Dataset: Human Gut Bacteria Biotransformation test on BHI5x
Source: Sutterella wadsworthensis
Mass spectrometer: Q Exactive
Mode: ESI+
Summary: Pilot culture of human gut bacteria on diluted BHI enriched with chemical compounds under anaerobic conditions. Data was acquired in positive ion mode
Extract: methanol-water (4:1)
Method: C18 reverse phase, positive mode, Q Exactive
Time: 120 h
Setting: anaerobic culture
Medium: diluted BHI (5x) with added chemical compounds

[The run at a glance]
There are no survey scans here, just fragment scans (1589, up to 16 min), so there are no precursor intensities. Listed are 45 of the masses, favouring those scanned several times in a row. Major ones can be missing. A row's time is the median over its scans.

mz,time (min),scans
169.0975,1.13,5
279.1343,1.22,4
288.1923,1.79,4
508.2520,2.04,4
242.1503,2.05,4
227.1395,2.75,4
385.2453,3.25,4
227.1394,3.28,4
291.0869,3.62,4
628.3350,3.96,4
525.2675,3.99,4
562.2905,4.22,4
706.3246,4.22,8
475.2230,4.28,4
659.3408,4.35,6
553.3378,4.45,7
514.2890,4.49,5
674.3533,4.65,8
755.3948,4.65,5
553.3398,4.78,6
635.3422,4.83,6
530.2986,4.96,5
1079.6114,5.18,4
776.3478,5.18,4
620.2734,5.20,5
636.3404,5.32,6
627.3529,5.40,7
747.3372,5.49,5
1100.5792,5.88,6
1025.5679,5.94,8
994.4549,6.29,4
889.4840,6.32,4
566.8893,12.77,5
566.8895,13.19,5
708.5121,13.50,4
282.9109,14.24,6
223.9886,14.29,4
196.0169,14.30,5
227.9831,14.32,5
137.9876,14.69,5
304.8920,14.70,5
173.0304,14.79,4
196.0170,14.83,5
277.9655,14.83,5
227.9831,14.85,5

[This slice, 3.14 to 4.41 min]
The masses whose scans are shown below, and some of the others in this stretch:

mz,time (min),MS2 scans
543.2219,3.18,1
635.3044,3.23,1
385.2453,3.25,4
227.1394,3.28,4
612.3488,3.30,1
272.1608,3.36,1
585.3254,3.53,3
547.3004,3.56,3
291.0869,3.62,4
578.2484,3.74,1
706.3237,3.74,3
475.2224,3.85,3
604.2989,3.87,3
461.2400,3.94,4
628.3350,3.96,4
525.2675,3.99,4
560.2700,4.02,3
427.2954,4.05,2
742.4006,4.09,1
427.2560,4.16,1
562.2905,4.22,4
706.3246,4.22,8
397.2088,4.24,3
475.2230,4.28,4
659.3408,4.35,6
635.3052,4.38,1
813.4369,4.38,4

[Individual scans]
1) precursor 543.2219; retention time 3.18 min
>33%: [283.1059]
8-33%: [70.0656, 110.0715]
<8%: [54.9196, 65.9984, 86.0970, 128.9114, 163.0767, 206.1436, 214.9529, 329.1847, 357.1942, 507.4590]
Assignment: Composition C28H32N4NaO6+; not identified further. This ion alone may not settle the call.
Peaks: 70.0656 C4H8N+; 110.0715 C5H8N3+; 283.1059 C14H16N2NaO3+

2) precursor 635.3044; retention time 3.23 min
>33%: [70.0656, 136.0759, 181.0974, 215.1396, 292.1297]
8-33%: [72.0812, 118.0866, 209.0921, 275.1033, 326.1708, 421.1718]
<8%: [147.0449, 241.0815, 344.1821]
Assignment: Likely formula C29H42N6O10 ([M+H]+, ion C29H43N6O10+).
Peaks: 70.0656 C4H8N+; 72.0812 C4H10N+; 118.0866 C5H12NO2+; 136.0759 C8H10NO+; 147.0449 C9H7O2+; 181.0974 C9H13N2O2+; 209.0921 C10H13N2O3+; 215.1396 C10H19N2O3+; 241.0815 C10H13N2O5+; 275.1033 C14H15N2O4+; 292.1297 C14H18N3O4+; 326.1708 C15H24N3O5+; 344.1821 C15H26N3O6+; 421.1718 C19H25N4O7+
Chance of each structure for C29H42N6O10 [M+H]+: CC(C)C(NC(=O)C1CCCN1C(=O)C(CCC(=O)O)NC(=O)C(CCC(N)=O)NC(=O)C(N)Cc1ccc(O)cc1)C(=O)O (in silico), p=0.23; not listed, p=0.77

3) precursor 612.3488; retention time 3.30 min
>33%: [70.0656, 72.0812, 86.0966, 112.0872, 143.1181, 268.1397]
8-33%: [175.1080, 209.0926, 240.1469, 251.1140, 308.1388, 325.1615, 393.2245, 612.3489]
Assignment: Likely formula C26H45N9O8 ([M+H]+, ion C26H46N9O8+).
Peaks: 70.0656 C4H8N+; 72.0812 C4H10N+; 86.0966 C5H12N+; 112.0872 C5H10N3+; 143.1181 C7H15N2O+; 175.1080 C7H15N2O3+; 209.0926 C10H13N2O3+; 240.1469 C12H20N2O3+•; 251.1140 C11H15N4O3+; 268.1397 C10H22NO7+; 308.1388 C16H16N6O+•; 612.3489 C26H46N9O8+ precursor
Chance of each structure for C26H45N9O8 [M+H]+: CCC(C)C(NC(=O)CNC(=O)C(CCCNC(=N)N)NC(=O)C1CCC(=O)N1)C(=O)NC(C(=O)NCC(=O)O)C(C)C (in silico), p=0.17; not listed, p=0.83

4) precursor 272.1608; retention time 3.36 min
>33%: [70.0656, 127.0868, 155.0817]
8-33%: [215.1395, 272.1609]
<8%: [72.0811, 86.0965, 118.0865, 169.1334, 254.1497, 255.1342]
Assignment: Composition C12H22N3O4+; not identified further. Likely class: Polypeptides.
Peaks: 70.0656 C4H8N+; 72.0811 C4H10N+; 127.0868 C6H11N2O+ loss of C6H11NO3; 155.0817 C7H11N2O2+ loss of C5H11NO2; 215.1395 C10H19N2O3+ loss of C2H3NO; 272.1609 C12H22N3O4+ precursor

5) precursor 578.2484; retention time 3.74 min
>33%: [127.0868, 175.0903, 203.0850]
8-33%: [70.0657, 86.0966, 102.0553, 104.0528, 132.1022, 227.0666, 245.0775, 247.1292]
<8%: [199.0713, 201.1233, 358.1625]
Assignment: Likely formula C23H39N5O10S ([M+H]+, ion C23H40N5O10S+).
Peaks: 70.0657 C4H8N+; 86.0966 C5H12N+; 102.0553 C4H8NO2+; 104.0528 C4H10NS+; 127.0868 C6H11N2O+; 132.1022 C6H14NO2+; 175.0903 C7H15N2OS+; 199.0713 C8H11N2O4+; 201.1233 C9H17N2O3+; 227.0666 C9H11N2O5+; 245.0775 C9H13N2O6+; 247.1292 C10H19N2O5+
Chance of each structure for C23H39N5O10S [M+H]+: CCC(C)C(NC(=O)C(CC(=O)O)NC(=O)C(CCC(=O)O)NC(=O)C(CCSC)NC(=O)C(C)N)C(=O)O (in silico), p=0.10; not listed, p=0.90

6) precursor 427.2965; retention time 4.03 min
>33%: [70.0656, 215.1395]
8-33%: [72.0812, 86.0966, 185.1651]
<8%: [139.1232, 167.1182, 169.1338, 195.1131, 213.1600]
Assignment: Level 4: C26H38N2O3 | [M+H]+.
Peaks: 70.0656 C4H8N+; 72.0812 C4H10N+; 86.0966 C5H12N+; 185.1651 C10H21N2O+; 195.1131 C10H15N2O2+; 215.1395 C10H19N2O3+

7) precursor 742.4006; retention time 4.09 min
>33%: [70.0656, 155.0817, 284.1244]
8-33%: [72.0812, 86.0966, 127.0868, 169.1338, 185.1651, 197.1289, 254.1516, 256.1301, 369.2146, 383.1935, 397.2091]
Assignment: Likely formula C33H55N7O12 ([M+H]+, ion C33H56N7O12+).
Peaks: 70.0656 C4H8N+; 72.0812 C4H10N+; 86.0966 C5H12N+; 127.0868 C6H11N2O+; 155.0817 C7H11N2O2+; 169.1338 C9H17N2O+; 185.1651 C10H21N2O+; 197.1289 C10H17N2O2+; 254.1516 C14H22O4+•; 284.1244 C12H18N3O5+; 369.2146 C17H29N4O5+; 383.1935 C17H27N4O6+; 397.2091 C18H29N4O6+
Chance of each structure for C33H55N7O12 [M+H]+: CCC(C)C(NC(=O)C(CCC(=O)O)NC(=O)CNC(=O)C1CCCN1C(=O)C(N)C(C)C)C(=O)NC(C(=O)NC(CCC(=O)O)C(=O)O)C(C)C, p=0.43; CC(C)CC(NC(=O)C(CCC(=O)O)NC(=O)CNC(=O)C1CCCN1C(=O)C(N)C(C)C)C(=O)NC(C(=O)NC(CCC(=O)O)C(=O)O)C(C)C (in silico), p=0.03; not listed, p=0.54

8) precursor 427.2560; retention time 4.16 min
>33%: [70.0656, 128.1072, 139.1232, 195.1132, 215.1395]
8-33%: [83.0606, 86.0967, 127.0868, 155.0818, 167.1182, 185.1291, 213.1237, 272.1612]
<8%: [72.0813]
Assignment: Likely formula C20H34N4O6 ([M+H]+, ion C20H35N4O6+).
Peaks: 70.0656 C4H8N+; 72.0813 C4H10N+; 83.0606 C4H7N2+; 86.0967 C5H12N+; 127.0868 C6H11N2O+; 128.1072 C7H14NO+; 139.1232 C8H15N2+; 155.0818 C7H11N2O2+; 167.1182 C9H15N2O+; 185.1291 C9H17N2O2+; 195.1132 C10H15N2O2+; 213.1237 C10H17N2O3+; 215.1395 C10H19N2O3+; 272.1612 C12H22N3O4+ loss of C8H13NO2
Chance of each structure for C20H34N4O6 [M+H]+: CC(=O)NC(CC(C)C)C(=O)NCC(=O)N1CCCC1C(=O)NC(C(=O)O)C(C)C (in silico), p=0.12; not listed, p=0.88

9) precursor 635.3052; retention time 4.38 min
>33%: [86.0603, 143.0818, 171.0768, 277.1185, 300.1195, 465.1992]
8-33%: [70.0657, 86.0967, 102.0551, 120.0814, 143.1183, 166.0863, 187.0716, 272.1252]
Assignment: Likely formula C29H42N6O10 ([M+H]+, ion C29H43N6O10+). Likely class: Carboxylic acids and derivatives.
Peaks: 70.0657 C4H8N+; 86.0603 C4H8NO+; 86.0967 C5H12N+; 102.0551 C4H8NO2+; 120.0814 C8H10N+; 143.0818 C6H11N2O2+; 143.1183 C7H15N2O+; 166.0863 C9H12NO2+; 171.0768 C7H11N2O3+; 187.0716 C7H11N2O4+; 272.1252 C11H18N3O5+; 277.1185 C14H17N2O4+; 300.1195 C12H18N3O6+; 465.1992 C21H29N4O8+ loss of C8H14N2O2
Chance of each structure for C29H42N6O10 [M+H]+: CCC(C)C(NC(=O)CN)C(=O)N1CC(O)CC1C(=O)NCC(=O)NC(CCC(=O)O)C(=O)NC(Cc1ccccc1)C(=O)O (in silico), p=0.13; CC(C)CC(NC(=O)CN)C(=O)N1CC(O)CC1C(=O)NCC(=O)NC(CCC(=O)O)C(=O)NC(Cc1ccccc1)C(=O)O (in silico), p=0.06; not listed, p=0.81

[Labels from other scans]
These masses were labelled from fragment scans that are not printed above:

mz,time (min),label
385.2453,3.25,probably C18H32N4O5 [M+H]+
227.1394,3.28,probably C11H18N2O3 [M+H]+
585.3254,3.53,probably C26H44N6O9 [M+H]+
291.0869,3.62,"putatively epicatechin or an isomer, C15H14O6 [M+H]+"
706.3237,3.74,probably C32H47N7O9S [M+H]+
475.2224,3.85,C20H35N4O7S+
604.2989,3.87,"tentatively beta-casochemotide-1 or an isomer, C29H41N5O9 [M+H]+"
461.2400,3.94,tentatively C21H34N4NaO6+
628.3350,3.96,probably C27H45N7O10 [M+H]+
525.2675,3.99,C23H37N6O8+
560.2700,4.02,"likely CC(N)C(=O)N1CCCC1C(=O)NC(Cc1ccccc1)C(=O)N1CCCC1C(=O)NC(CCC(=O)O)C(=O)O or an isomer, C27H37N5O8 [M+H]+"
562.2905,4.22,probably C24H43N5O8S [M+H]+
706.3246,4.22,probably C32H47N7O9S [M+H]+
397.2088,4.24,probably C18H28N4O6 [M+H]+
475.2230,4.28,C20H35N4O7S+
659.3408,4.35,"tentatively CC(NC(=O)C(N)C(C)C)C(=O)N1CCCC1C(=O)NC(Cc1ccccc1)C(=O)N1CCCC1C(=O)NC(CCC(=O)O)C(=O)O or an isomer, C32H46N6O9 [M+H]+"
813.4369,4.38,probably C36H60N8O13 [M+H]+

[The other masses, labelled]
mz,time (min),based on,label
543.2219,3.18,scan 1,probably C28H32N4NaO6+
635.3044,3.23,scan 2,probably C29H42N6O10 [M+H]+
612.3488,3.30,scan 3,probably C26H45N9O8 [M+H]+
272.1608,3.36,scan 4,C12H22N3O4+
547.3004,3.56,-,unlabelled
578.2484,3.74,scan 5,probably C23H39N5O10S [M+H]+
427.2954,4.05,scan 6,probably C26H38N2O3 [M+H]+
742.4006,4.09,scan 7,probably C33H55N7O12 [M+H]+
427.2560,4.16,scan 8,probably C20H34N4O6 [M+H]+
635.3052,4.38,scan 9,probably C29H42N6O10 [M+H]+